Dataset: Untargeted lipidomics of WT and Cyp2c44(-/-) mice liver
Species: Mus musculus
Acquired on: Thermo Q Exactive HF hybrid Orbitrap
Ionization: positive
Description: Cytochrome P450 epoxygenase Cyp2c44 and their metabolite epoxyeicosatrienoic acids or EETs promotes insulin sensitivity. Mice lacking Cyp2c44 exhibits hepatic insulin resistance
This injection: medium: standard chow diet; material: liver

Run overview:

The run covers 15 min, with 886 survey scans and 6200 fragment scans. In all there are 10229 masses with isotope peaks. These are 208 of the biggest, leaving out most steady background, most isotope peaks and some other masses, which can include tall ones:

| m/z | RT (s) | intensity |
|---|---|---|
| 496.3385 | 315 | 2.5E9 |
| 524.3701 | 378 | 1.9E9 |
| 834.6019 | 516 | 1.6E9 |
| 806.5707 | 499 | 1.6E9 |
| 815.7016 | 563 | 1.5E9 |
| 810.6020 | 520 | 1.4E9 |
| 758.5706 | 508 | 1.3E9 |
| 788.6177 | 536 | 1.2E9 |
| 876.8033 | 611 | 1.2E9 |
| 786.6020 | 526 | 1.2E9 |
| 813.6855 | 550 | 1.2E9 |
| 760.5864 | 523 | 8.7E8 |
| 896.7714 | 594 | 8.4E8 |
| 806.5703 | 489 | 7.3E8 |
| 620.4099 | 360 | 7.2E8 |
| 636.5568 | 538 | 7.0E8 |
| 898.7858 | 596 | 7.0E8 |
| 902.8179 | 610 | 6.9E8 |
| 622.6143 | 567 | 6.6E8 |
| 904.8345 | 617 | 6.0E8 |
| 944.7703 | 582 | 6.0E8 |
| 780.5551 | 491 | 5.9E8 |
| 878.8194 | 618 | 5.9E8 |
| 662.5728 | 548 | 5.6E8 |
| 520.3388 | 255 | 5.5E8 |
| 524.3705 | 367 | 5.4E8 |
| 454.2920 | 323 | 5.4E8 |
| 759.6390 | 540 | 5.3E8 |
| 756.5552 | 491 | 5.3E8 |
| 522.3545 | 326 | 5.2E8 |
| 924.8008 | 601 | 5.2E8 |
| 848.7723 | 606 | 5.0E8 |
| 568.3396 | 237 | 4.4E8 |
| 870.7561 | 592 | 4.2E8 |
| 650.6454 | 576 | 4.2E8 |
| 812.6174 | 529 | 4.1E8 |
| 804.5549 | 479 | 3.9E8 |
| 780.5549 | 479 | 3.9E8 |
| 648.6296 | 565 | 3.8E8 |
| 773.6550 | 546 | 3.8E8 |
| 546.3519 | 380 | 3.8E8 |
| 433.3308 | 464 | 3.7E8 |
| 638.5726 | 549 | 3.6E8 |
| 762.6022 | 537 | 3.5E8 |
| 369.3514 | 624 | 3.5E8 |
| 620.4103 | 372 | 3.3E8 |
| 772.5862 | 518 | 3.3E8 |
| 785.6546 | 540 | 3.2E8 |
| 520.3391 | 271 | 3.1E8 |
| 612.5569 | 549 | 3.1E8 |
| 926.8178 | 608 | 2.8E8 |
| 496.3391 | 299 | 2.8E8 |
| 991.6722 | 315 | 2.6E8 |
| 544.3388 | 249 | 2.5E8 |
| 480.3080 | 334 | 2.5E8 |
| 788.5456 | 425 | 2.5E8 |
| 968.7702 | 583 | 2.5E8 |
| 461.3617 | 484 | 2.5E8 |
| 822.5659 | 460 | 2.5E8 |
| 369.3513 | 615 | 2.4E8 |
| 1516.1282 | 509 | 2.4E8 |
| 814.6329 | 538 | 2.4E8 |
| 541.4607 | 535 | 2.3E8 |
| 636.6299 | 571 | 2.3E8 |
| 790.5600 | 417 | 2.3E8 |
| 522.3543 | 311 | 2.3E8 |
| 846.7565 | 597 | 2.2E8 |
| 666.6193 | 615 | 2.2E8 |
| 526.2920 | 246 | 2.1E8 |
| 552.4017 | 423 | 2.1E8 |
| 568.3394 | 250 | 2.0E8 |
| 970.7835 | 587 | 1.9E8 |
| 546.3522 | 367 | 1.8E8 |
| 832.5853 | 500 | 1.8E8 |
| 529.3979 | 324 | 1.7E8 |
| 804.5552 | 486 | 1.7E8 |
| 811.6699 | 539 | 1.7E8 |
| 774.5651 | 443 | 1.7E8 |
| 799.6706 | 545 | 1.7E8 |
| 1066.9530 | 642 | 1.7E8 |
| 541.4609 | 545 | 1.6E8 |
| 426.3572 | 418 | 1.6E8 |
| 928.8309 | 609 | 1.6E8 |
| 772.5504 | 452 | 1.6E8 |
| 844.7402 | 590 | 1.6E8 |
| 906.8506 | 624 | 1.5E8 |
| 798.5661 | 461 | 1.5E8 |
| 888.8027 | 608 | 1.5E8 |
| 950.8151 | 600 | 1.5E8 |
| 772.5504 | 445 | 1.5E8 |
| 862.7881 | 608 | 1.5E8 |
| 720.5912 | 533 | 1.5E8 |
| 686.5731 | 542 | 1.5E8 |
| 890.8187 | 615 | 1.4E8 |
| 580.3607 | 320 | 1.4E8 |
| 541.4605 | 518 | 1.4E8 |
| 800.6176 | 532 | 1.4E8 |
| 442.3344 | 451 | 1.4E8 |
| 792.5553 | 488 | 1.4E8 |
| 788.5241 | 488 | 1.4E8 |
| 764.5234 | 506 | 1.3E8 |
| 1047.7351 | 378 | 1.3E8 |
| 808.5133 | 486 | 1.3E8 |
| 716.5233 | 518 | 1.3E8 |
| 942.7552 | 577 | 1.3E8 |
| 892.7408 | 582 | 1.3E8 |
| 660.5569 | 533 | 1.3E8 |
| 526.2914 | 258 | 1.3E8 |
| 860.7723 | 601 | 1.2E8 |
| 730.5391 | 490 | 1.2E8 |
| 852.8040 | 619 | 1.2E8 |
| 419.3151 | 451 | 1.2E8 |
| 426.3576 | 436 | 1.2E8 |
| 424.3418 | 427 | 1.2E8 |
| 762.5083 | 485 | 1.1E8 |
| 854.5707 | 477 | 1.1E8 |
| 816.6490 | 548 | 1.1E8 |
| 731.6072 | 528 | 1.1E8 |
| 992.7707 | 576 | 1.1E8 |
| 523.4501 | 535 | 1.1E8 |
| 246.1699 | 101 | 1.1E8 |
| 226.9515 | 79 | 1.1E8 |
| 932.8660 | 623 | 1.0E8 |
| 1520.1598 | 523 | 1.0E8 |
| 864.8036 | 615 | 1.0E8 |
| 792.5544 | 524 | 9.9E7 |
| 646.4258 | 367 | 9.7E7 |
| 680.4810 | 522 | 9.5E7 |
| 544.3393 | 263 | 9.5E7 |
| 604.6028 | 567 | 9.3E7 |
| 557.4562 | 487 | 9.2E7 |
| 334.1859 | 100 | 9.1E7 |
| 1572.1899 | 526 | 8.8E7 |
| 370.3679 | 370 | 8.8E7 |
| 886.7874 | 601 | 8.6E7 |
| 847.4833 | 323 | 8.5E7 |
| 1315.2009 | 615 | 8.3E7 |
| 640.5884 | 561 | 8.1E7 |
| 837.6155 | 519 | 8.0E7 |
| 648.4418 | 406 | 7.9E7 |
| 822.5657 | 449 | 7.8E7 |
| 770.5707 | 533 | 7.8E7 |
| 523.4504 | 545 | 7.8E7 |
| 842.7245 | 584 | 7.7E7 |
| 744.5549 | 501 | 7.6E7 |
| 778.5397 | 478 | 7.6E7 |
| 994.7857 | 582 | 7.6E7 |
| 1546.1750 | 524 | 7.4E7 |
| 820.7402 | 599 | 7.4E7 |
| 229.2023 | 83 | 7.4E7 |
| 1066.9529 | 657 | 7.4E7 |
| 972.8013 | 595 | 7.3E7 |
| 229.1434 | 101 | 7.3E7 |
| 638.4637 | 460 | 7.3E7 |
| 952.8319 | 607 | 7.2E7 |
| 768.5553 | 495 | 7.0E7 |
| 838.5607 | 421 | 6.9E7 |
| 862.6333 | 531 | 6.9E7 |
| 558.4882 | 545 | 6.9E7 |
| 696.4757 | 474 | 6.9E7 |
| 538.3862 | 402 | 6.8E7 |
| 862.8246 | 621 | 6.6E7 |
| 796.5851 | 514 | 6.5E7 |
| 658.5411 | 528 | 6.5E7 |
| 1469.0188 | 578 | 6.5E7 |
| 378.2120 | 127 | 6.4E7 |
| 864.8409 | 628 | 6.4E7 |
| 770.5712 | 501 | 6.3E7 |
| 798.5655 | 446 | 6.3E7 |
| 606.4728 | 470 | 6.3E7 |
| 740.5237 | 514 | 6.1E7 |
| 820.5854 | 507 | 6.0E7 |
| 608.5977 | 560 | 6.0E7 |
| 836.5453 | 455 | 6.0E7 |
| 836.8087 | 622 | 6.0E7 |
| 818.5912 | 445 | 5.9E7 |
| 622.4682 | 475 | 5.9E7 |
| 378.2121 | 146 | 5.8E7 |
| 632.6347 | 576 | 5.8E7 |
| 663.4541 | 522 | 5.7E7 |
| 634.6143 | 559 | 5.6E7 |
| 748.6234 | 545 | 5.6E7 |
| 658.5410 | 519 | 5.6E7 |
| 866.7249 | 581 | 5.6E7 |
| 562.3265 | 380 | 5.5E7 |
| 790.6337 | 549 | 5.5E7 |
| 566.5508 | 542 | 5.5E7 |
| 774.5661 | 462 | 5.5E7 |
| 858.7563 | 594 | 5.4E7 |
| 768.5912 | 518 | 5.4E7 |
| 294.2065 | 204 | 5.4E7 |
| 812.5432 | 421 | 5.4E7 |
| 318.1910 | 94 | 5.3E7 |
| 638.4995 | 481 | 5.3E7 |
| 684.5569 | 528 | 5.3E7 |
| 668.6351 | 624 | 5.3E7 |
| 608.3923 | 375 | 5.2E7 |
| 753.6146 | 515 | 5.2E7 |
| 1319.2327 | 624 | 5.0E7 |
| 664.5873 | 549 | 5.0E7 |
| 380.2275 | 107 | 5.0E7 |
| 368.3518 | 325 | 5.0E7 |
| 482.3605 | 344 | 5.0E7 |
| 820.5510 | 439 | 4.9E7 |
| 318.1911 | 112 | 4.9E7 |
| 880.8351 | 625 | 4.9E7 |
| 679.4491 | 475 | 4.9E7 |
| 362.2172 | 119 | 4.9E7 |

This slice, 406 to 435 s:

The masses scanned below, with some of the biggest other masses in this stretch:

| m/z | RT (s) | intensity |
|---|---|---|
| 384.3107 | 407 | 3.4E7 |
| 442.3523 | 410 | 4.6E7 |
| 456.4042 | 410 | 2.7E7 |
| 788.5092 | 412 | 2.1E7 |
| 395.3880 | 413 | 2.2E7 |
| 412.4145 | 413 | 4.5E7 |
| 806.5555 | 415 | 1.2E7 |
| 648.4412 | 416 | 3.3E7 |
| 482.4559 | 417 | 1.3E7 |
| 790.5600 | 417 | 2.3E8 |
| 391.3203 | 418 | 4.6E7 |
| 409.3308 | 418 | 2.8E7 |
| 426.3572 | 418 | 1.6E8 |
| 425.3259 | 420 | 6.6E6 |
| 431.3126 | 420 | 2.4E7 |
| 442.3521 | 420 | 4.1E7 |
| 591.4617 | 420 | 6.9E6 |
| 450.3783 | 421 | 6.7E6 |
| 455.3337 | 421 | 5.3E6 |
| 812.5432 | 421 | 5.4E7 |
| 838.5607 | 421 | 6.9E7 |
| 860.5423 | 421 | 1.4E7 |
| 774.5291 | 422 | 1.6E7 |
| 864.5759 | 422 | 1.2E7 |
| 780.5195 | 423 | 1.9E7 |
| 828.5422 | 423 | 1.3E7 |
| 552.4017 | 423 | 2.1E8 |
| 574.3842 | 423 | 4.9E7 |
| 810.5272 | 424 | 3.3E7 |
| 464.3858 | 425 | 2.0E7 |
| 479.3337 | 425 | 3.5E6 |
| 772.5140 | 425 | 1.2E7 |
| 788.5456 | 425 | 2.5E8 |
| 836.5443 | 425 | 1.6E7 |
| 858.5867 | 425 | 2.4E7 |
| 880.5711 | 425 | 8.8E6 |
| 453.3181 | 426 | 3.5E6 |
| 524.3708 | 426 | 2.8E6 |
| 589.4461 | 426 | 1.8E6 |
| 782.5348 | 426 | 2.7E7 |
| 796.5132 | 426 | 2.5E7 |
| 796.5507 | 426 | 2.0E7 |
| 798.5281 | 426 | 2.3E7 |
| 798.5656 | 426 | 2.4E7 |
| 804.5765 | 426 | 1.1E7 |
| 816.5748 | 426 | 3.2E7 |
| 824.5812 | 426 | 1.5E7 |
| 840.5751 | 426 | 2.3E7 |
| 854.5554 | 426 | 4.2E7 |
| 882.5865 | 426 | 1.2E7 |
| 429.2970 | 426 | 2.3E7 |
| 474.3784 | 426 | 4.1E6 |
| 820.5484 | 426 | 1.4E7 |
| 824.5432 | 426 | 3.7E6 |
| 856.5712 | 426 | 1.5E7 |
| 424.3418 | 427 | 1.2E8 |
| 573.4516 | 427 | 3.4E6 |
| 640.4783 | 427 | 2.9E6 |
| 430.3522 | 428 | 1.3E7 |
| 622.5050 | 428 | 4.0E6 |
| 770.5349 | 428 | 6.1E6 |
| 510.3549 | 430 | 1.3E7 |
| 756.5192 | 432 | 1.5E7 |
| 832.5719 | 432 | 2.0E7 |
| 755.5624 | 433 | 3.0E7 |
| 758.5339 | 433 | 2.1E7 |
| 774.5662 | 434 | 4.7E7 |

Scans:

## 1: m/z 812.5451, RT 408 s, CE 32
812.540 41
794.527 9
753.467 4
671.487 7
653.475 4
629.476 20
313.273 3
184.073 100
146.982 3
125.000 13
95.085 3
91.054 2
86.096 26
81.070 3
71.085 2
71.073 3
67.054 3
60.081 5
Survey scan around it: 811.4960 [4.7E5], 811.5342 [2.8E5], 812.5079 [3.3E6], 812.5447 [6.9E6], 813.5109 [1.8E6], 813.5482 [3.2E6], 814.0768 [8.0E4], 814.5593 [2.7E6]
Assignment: Tentative composition C42H80NNaO10P+.
Peaks:
  m/z 60.081 C3H10N+
  m/z 86.096 C5H12N+
  m/z 794.527 C42H78NNaO9P+
  m/z 812.540 C42H80NNaO10P+ precursor

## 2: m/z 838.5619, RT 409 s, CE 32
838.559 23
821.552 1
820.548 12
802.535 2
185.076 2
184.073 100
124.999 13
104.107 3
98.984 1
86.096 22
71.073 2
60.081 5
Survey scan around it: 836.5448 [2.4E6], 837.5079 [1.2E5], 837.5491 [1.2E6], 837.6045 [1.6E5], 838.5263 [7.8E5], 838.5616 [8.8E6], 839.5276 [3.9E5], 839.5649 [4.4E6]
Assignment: Tentative composition C44H82NNaO10P+. This ion alone may not settle the call.
Peaks:
  m/z 60.081 C3H10N+
  m/z 86.096 C5H12N+
  m/z 820.548 C44H80NNaO9P+
  m/z 838.559 C44H82NNaO10P+ precursor

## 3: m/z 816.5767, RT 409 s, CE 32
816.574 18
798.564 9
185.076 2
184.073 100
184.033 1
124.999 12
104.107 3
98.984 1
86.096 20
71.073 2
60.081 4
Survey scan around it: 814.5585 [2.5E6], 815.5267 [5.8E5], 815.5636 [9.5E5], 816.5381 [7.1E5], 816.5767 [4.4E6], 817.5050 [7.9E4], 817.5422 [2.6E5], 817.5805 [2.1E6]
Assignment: Tentative composition C44H83NO10P+.
Peaks:
  m/z 60.081 C3H10N+
  m/z 86.096 C5H12N+
  m/z 124.999 C2H6O4P+
  m/z 184.073 C5H15NO4P+
  m/z 798.564 C44H81NO9P+
  m/z 816.574 C44H83NO10P+ precursor

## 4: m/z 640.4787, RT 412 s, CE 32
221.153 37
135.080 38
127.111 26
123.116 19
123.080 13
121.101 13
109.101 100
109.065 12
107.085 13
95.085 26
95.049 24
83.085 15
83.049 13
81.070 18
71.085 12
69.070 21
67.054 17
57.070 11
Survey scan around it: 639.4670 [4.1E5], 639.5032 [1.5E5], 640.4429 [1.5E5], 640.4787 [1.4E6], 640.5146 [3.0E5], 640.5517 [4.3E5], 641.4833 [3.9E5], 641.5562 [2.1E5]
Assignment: Candidate ion formulas, none certain: C36H66NO8+, score 0.63. Under C36H66NO8+: assigned ions: 221.153 C14H21O2+, 135.080 C9H11O+, 127.111 C8H15O+, 109.101 C8H13+, 109.065 C7H9O+, 107.085 C8H11+, 95.085 C7H11+, 95.049 C6H7O+, 83.085 C6H11+, 83.049 C5H7O+, 81.070 C6H9+, 71.085 C5H11+, 69.070 C5H9+, 67.054 C5H7+, 57.070 C4H9+. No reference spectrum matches.

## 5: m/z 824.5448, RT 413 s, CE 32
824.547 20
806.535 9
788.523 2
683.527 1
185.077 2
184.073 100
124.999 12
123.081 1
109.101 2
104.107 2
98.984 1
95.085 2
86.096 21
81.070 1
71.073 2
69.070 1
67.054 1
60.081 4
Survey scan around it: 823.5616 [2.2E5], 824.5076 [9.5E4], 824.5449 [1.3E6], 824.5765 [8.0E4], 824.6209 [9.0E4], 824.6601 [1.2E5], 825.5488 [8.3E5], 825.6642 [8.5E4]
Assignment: Tentative composition C45H79NO10P+.
Peaks:
  m/z 60.081 C3H10N+
  m/z 86.096 C5H12N+
  m/z 124.999 C2H6O4P+
  m/z 184.073 C5H15NO4P+
  m/z 806.535 C45H77NO9P+
  m/z 824.547 C45H79NO10P+ precursor

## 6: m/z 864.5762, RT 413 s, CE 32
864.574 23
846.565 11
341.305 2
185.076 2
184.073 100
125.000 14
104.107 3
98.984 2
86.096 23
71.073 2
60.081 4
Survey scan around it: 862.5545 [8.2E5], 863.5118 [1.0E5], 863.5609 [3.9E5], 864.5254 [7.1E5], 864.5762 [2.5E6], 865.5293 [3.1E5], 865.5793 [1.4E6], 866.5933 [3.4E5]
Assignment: Neutral losses: H2O to 846.565. Fragments with one fitting formula: 86.096 C5H12N+. No formula scored well. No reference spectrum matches.

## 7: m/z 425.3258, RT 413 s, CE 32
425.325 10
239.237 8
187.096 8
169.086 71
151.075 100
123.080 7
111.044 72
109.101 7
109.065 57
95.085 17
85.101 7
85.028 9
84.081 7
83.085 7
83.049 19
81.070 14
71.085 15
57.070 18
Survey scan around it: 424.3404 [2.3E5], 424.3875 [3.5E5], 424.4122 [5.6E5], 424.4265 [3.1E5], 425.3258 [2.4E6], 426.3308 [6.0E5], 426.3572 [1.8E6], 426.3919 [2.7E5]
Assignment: Tentative composition C25H45O5+.
Peaks:
  m/z 57.070 C4H9+
  m/z 71.085 C5H11+
  m/z 81.070 C6H9+
  m/z 83.049 C5H7O+
  m/z 83.085 C6H11+
  m/z 85.028 C4H5O2+
  m/z 85.101 C6H13+
  m/z 95.085 C7H11+
  m/z 109.065 C7H9O+
  m/z 109.101 C8H13+
  m/z 111.044 C6H7O2+
  m/z 151.075 C9H11O2+
  m/z 169.086 C9H13O3+
  m/z 187.096 C9H15O4+
  m/z 239.237 C16H31O+
  m/z 425.325 C25H45O5+ precursor

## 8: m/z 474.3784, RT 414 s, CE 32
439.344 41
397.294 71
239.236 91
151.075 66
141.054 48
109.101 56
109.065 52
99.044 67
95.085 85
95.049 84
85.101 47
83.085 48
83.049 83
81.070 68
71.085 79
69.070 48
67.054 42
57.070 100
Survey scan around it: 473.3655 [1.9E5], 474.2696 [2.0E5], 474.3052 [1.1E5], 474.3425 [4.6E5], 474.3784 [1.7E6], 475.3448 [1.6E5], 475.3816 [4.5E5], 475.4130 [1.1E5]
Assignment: Ion C26H52NO6+, likely [M+NH4]+ of C26H48O6; structure open.
Peaks:
  m/z 57.070 C4H9+
  m/z 67.054 C5H7+
  m/z 69.070 C5H9+
  m/z 71.085 C5H11+
  m/z 81.070 C6H9+
  m/z 83.049 C5H7O+
  m/z 83.085 C6H11+
  m/z 85.101 C6H13+
  m/z 95.049 C6H7O+
  m/z 95.085 C7H11+
  m/z 99.044 C5H7O2+
  m/z 109.065 C7H9O+
  m/z 109.101 C8H13+
  m/z 141.054 C7H9O3+
  m/z 151.075 C9H11O2+
  m/z 239.236 C16H31O+
  m/z 397.294 C23H41O5+
  m/z 439.344 C26H47O5+

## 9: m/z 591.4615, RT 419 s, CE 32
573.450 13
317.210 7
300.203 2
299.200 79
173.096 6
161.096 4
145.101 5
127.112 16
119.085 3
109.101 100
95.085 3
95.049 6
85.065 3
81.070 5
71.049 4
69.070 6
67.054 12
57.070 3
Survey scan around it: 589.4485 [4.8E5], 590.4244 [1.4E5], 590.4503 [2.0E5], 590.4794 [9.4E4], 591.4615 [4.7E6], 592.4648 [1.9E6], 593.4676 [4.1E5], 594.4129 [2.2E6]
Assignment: The ion is C36H63O6+.
Peaks:
  m/z 67.054 C5H7+
  m/z 69.070 C5H9+
  m/z 71.049 C4H7O+
  m/z 81.070 C6H9+
  m/z 95.049 C6H7O+
  m/z 109.101 C8H13+
  m/z 127.112 C8H15O+
  m/z 145.101 C11H13+
  m/z 173.096 C12H13O+
  m/z 299.200 C20H27O2+
  m/z 317.210 C20H29O3+
  m/z 573.450 C36H61O5+

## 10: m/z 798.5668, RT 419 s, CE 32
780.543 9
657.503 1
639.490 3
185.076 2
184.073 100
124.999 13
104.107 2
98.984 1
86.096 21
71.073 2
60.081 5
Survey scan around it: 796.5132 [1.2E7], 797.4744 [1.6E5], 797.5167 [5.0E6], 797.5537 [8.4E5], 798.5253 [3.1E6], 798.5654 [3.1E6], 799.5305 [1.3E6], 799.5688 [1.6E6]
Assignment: Lipid PC 36:4;O (C44H80NO9P, [M+H]+); chains and positions are not fixed.
Peaks:
  m/z 60.081 C3H10N+
  m/z 86.096 C5H12N+
  m/z 124.999 C2H6O4P+
  m/z 184.073 C5H15NO4P+

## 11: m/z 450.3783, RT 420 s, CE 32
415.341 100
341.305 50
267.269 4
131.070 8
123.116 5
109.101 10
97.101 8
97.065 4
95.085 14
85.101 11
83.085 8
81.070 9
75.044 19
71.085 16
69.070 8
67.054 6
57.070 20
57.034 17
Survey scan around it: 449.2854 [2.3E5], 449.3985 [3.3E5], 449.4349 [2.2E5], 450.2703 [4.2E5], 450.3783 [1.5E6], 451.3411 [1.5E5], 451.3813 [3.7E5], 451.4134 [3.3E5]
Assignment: Tentatively 3-(2,3-Dihydroxypropoxy)-2-hydroxypropyl stearate, CCCCCCCCCCCCCCCCCC(=O)OCC(O)COCC(O)CO or a related isomer (C24H48O6, [M+NH4]+).
Peaks:
  m/z 57.034 C3H5O+
  m/z 57.070 C4H9+
  m/z 67.054 C5H7+
  m/z 69.070 C5H9+
  m/z 71.085 C5H11+
  m/z 75.044 C3H7O2+
  m/z 81.070 C6H9+
  m/z 83.085 C6H11+
  m/z 85.101 C6H13+
  m/z 95.085 C7H11+
  m/z 97.065 C6H9O+
  m/z 97.101 C7H13+
  m/z 109.101 C8H13+
  m/z 131.070 C6H11O3+
  m/z 341.305 C21H41O3+
  m/z 415.341 C24H47O5+

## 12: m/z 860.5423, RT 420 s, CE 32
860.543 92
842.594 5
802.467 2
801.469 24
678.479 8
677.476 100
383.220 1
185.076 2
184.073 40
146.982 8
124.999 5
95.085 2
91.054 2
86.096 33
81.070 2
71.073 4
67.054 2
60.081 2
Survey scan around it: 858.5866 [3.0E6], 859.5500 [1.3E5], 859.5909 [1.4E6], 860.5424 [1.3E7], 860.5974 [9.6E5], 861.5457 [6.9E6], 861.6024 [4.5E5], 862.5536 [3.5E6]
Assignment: Probably PC 38:6;O2, C46H80NO10P, as [M+Na]+.
Peaks:
  m/z 86.096 C5H12N+
  m/z 146.982 C2H5NaO4P+
  m/z 801.469 C43H71NaO10P+
  m/z 860.543 C46H80NNaO10P+ precursor

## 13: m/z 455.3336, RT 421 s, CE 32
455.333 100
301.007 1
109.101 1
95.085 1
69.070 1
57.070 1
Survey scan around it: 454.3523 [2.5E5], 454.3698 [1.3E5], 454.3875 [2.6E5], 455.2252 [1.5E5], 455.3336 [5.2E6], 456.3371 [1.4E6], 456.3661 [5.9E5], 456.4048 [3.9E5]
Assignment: Elutes with scan 11, and the two masses fit one molecule, C24H48O6, as [M+NH4]+ there and [M+Na]+ here. The ion is then C24H48NaO6+.
Peaks:
  m/z 57.070 C4H9+
  m/z 69.070 C5H9+
  m/z 95.085 C7H11+
  m/z 109.101 C8H13+
  m/z 455.333 C24H48NaO6+ precursor

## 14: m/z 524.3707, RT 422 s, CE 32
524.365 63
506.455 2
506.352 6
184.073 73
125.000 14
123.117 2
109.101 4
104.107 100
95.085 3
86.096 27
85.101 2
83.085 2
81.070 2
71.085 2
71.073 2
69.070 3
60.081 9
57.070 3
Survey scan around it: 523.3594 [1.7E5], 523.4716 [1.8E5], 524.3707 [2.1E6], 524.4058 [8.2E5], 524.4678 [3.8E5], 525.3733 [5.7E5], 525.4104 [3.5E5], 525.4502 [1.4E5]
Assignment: Lipid: LPC 18:0 (C26H54NO7P, [M+H]+).
Peaks:
  m/z 60.081 C3H10N+
  m/z 86.096 C5H12N+
  m/z 104.107 C5H14NO+
  m/z 109.101 C8H13+
  m/z 125.000 C2H6O4P+
  m/z 184.073 C5H15NO4P+
  m/z 524.365 C26H55NO7P+ precursor

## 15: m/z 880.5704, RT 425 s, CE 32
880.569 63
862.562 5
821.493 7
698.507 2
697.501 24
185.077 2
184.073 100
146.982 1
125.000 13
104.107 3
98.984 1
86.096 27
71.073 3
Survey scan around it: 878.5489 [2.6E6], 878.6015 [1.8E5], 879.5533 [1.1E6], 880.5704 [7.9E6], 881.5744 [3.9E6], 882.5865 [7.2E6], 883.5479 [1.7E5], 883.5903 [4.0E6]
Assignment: Tentative composition C46H84NNaO11P+. This ion alone may not settle the call.
Peaks:
  m/z 86.096 C5H12N+
  m/z 821.493 C43H75NaO11P+
  m/z 880.569 C46H84NNaO11P+ precursor

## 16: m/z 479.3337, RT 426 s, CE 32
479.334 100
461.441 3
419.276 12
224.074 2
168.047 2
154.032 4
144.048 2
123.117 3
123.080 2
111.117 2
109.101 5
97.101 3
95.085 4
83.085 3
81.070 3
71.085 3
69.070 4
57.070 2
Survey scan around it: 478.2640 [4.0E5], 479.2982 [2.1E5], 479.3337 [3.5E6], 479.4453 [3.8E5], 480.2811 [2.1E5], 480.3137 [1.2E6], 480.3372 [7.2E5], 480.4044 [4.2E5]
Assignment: Comes out with scan 8, and the two masses fit one molecule, C26H48O6, as [M+NH4]+ there and [M+Na]+ here. That would make the ion C26H48NaO6+.
Peaks:
  m/z 57.070 C4H9+
  m/z 69.070 C5H9+
  m/z 71.085 C5H11+
  m/z 81.070 C6H9+
  m/z 83.085 C6H11+
  m/z 95.085 C7H11+
  m/z 97.101 C7H13+
  m/z 109.101 C8H13+
  m/z 111.117 C8H15+
  m/z 419.276 C23H40NaO5+
  m/z 479.334 C26H48NaO6+ precursor

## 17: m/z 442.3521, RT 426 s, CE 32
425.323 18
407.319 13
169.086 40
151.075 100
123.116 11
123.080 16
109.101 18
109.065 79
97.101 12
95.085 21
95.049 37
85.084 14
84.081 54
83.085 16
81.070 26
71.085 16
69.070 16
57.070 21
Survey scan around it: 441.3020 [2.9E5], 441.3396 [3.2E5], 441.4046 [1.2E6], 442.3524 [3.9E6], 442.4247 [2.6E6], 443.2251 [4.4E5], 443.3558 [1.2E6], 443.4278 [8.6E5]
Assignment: The ion is C25H48NO5+.
Peaks:
  m/z 57.070 C4H9+
  m/z 69.070 C5H9+
  m/z 71.085 C5H11+
  m/z 81.070 C6H9+
  m/z 83.085 C6H11+
  m/z 95.049 C6H7O+
  m/z 95.085 C7H11+
  m/z 97.101 C7H13+
  m/z 109.065 C7H9O+
  m/z 109.101 C8H13+
  m/z 151.075 C9H11O2+
  m/z 169.086 C9H13O3+
  m/z 425.323 C25H45O5+

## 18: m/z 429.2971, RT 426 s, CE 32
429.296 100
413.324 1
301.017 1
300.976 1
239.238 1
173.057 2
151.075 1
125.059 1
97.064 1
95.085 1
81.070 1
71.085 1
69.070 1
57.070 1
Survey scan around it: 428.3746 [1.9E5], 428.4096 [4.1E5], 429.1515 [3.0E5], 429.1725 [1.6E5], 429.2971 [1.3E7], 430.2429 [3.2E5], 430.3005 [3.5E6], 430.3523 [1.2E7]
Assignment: Tentative composition C25H42NaO4+. This ion alone may not settle the call.
Peaks:
  m/z 57.070 C4H9+
  m/z 69.070 C5H9+
  m/z 71.085 C5H11+
  m/z 81.070 C6H9+
  m/z 95.085 C7H11+
  m/z 97.064 C6H9O+
  m/z 125.059 C7H9O2+
  m/z 151.075 C9H11O2+
  m/z 173.057 C9H10NaO2+
  m/z 239.238 C16H31O+
  m/z 429.296 C25H42NaO4+ precursor

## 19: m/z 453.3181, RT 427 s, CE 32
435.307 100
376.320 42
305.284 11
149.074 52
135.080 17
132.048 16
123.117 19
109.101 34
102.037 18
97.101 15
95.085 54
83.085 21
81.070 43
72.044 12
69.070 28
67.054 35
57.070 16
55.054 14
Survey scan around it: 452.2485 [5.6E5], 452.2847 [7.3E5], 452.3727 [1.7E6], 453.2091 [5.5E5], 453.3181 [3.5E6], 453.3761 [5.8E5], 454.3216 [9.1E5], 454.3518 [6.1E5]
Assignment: Neutral losses: H2O to 435.307. Fragments with one fitting formula: 109.101 C8H13+, 97.101 C7H13+, 95.085 C7H11+, 83.085 C6H11+, 81.070 C6H9+, 72.044 C3H6NO+, 69.070 C5H9+, 67.054 C5H7+, 57.070 C4H9+, 55.054 C4H7+. No formula scored well. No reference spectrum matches.

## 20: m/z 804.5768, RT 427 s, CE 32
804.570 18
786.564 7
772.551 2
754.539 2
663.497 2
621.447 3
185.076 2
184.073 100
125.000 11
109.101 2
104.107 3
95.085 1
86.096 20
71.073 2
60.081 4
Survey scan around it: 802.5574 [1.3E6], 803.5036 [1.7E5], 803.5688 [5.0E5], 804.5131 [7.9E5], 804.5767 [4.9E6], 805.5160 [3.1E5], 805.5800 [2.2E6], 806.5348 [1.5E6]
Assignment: Tentative composition C43H83NO10P+.
Peaks:
  m/z 60.081 C3H10N+
  m/z 86.096 C5H12N+
  m/z 125.000 C2H6O4P+
  m/z 184.073 C5H15NO4P+
  m/z 786.564 C43H81NO9P+
  m/z 804.570 C43H83NO10P+ precursor

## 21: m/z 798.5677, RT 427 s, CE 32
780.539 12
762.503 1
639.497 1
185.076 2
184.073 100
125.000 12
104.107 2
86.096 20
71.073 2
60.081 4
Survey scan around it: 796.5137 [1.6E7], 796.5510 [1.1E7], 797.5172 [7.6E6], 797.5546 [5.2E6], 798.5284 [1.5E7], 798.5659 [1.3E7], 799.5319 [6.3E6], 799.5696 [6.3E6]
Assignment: Lipid PC 36:4;O (C44H80NO9P, [M+H]+); chains and positions are not fixed.
Peaks:
  m/z 60.081 C3H10N+
  m/z 86.096 C5H12N+
  m/z 125.000 C2H6O4P+
  m/z 184.073 C5H15NO4P+

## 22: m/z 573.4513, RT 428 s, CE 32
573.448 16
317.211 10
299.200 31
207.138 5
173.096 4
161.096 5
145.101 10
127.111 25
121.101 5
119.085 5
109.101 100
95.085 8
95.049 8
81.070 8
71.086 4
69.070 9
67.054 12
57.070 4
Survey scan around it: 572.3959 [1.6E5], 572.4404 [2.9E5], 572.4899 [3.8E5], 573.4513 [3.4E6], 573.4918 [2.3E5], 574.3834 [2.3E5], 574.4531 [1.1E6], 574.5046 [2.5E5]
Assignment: The ion is C36H61O5+.
Peaks:
  m/z 57.070 C4H9+
  m/z 67.054 C5H7+
  m/z 69.070 C5H9+
  m/z 71.086 C5H11+
  m/z 81.070 C6H9+
  m/z 95.049 C6H7O+
  m/z 95.085 C7H11+
  m/z 109.101 C8H13+
  m/z 119.085 C9H11+
  m/z 127.111 C8H15O+
  m/z 145.101 C11H13+
  m/z 161.096 C11H13O+
  m/z 207.138 C13H19O2+
  m/z 299.200 C20H27O2+
  m/z 317.211 C20H29O3+
  m/z 573.448 C36H61O5+ precursor

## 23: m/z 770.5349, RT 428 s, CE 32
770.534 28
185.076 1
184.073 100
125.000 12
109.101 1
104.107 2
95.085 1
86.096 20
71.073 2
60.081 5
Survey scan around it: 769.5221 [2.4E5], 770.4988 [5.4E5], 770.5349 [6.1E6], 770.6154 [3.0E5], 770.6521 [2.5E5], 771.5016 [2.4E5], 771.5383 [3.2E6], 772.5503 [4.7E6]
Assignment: A weak lead: PC 34:4;O, C42H76NO9P, [M+H]+.
Peaks:
  m/z 60.081 C3H10N+
  m/z 86.096 C5H12N+
  m/z 125.000 C2H6O4P+
  m/z 184.073 C5H15NO4P+
  m/z 770.534 C42H77NO9P+ precursor

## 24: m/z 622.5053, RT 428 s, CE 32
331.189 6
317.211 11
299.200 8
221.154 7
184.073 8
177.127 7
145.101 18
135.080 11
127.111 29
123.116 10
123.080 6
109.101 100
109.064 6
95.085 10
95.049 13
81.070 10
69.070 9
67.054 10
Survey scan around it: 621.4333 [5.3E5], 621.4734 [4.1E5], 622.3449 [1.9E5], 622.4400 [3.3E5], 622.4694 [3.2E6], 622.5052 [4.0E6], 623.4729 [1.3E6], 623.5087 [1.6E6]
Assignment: Tentative composition C37H68NO6+. This ion alone may not settle the call.
Peaks:
  m/z 67.054 C5H7+
  m/z 69.070 C5H9+
  m/z 81.070 C6H9+
  m/z 95.049 C6H7O+
  m/z 95.085 C7H11+
  m/z 109.064 C7H9O+
  m/z 109.101 C8H13+
  m/z 127.111 C8H15O+
  m/z 135.080 C9H11O+
  m/z 145.101 C11H13+
  m/z 177.127 C12H17O+
  m/z 221.154 C14H21O2+
  m/z 299.200 C20H27O2+
  m/z 317.211 C20H29O3+
  m/z 331.189 C20H27O4+

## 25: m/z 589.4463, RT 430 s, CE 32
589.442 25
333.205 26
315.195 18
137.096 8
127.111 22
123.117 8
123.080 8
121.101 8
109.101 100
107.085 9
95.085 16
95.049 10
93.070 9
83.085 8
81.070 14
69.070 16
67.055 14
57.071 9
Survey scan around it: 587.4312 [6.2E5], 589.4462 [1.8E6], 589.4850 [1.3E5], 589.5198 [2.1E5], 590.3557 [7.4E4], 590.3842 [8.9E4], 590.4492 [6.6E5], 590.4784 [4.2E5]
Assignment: The ion is C36H61O6+.
Peaks:
  m/z 57.071 C4H9+
  m/z 67.055 C5H7+
  m/z 69.070 C5H9+
  m/z 81.070 C6H9+
  m/z 83.085 C6H11+
  m/z 93.070 C7H9+
  m/z 95.049 C6H7O+
  m/z 95.085 C7H11+
  m/z 107.085 C8H11+
  m/z 109.101 C8H13+
  m/z 127.111 C8H15O+
  m/z 137.096 C9H13O+
  m/z 315.195 C20H27O3+
  m/z 333.205 C20H29O4+
  m/z 589.442 C36H61O6+ precursor

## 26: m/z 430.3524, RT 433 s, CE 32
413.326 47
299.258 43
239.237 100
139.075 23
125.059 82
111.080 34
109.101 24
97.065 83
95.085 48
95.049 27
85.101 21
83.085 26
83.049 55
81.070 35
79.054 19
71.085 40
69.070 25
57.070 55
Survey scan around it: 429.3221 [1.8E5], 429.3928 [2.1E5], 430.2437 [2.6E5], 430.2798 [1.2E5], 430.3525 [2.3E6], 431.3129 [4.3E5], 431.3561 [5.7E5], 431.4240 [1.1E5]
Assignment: The ion is C24H48NO5+.
Peaks:
  m/z 57.070 C4H9+
  m/z 69.070 C5H9+
  m/z 71.085 C5H11+
  m/z 79.054 C6H7+
  m/z 81.070 C6H9+
  m/z 83.049 C5H7O+
  m/z 83.085 C6H11+
  m/z 85.101 C6H13+
  m/z 95.049 C6H7O+
  m/z 95.085 C7H11+
  m/z 97.065 C6H9O+
  m/z 109.101 C8H13+
  m/z 111.080 C7H11O+
  m/z 125.059 C7H9O2+
  m/z 139.075 C8H11O2+
  m/z 239.237 C16H31O+
  m/z 299.258 C18H35O3+
  m/z 413.326 C24H45O5+

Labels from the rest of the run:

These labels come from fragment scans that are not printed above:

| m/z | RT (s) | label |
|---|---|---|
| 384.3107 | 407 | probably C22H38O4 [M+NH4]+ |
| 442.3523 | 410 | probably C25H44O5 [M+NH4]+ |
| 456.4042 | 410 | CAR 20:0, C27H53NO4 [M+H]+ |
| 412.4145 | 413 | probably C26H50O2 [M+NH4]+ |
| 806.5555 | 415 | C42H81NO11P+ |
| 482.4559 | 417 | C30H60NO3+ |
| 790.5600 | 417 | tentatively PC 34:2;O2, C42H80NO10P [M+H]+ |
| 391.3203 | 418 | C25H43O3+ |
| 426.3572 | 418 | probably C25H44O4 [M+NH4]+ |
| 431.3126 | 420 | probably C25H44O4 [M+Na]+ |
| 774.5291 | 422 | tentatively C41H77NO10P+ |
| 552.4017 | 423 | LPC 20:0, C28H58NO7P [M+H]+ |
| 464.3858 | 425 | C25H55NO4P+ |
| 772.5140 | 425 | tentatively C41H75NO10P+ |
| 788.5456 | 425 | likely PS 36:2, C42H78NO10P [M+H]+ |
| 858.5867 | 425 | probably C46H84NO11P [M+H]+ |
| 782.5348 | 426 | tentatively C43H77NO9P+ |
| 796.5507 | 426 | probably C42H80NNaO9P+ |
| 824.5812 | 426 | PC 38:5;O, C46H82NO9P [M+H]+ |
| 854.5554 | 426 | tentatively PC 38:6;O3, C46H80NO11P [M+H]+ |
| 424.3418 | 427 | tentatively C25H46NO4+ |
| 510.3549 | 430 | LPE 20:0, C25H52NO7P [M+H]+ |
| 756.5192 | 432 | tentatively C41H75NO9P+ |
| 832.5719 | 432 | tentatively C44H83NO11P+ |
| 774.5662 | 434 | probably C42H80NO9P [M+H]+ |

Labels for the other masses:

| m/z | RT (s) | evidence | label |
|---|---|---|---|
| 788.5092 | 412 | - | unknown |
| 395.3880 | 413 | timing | probably [M+H]+ of the molecule that gives 412.4145 (C26H50O2) |
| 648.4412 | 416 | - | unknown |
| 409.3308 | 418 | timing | probably [M+H]+ of the molecule that gives 426.3572 (C25H44O4) |
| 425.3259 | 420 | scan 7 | tentatively C25H45O5+ |
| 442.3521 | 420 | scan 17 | C25H48NO5+ |
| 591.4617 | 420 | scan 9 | C36H63O6+ |
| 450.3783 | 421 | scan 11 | tentatively 3-(2,3-Dihydroxypropoxy)-2-hydroxypropyl stearate or an isomer, C24H48O6 [M+NH4]+, usually a lab contaminant |
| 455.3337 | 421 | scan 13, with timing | probably [M+Na]+ of the molecule that gives 450.3783 (C24H48O6), usually a lab contaminant |
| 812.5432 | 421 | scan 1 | tentatively C42H80NNaO10P+ |
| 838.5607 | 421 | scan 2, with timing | tentatively C44H82NNaO10P+, though it may just be [M+H]+ of the molecule that gives 860.5423 (likely PC 38:6;O2) |
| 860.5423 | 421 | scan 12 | likely PC 38:6;O2, C46H80NO10P [M+Na]+ |
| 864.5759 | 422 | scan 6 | unknown |
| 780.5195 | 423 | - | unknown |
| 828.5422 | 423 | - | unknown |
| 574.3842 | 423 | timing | probably [M+Na]+ of the molecule that gives 552.4017 (LPC 20:0) |
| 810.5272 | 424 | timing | probably [M+Na]+ of the molecule that gives 788.5456 (likely PS 36:2) |
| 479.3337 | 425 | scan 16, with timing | probably [M+Na]+ of the molecule that gives 474.3784 (C26H48O6) |
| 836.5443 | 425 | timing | probably [M+H-H2O]+ of the molecule that gives 854.5554 (tentatively PC 38:6;O3) |
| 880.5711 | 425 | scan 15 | tentatively C46H84NNaO11P+ |
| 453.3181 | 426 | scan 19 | unknown |
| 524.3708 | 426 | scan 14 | LPC 18:0, C26H54NO7P [M+H]+ |
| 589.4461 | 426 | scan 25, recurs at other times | C36H61O6+ (perhaps background, or a peak's tail) |
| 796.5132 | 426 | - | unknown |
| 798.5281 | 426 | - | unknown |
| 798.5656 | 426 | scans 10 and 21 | PC 36:4;O, C44H80NO9P [M+H]+ |
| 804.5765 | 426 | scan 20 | tentatively C43H83NO10P+ |
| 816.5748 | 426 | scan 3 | tentatively C44H83NO10P+ |
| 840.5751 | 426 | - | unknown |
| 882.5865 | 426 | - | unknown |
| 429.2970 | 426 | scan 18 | tentatively C25H42NaO4+ |
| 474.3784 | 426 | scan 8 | probably C26H48O6 [M+NH4]+ |
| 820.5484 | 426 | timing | probably [M+Na]+ of the molecule that gives 798.5656 (PC 36:4;O) |
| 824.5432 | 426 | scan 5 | tentatively C45H79NO10P+ |
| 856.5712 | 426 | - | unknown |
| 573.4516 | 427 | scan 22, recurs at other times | C36H61O5+ (perhaps background, or a peak's tail) |
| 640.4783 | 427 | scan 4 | unknown |
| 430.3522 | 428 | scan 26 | C24H48NO5+ |
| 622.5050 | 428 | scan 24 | tentatively C37H68NO6+ |
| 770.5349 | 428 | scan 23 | tentatively PC 34:4;O, C42H76NO9P [M+H]+ |
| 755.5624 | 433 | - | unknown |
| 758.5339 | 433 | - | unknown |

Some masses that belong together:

- At 413 s, 2 masses probably come from one molecule, C26H50O2: 412.4145 [M+NH4]+ and 395.3880 [M+H]+.
- At 418 s, 2 masses probably come from one molecule, C25H44O4: 426.3572 [M+NH4]+ and 409.3308 [M+H]+.
- At 421 s, 2 masses probably come from one molecule, tentatively 3-(2,3-Dihydroxypropoxy)-2-hydroxypropyl stearate or an isomer (C24H48O6), usually a lab contaminant: 450.3783 [M+NH4]+ and 455.3337 [M+Na]+.
- At 423 s, 2 masses probably come from one molecule, LPC 20:0 (C28H58NO7P): 552.4017 [M+H]+ and 574.3842 [M+Na]+.
- At 425 s, 2 masses probably come from one molecule, likely PS 36:2 (C42H78NO10P): 788.5456 [M+H]+ and 810.5272 [M+Na]+.
- At 426 s, 2 masses probably come from one molecule, PC 36:4;O (C44H80NO9P): 798.5656 [M+H]+ and 820.5484 [M+Na]+.
- At 426 s, 2 masses probably come from one molecule, tentatively PC 38:6;O3 (C46H80NO11P): 854.5554 [M+H]+ and 836.5443 [M+H-H2O]+.
- At 426 s, 2 masses probably come from one molecule, C26H48O6: 474.3784 [M+NH4]+ and 479.3337 [M+Na]+.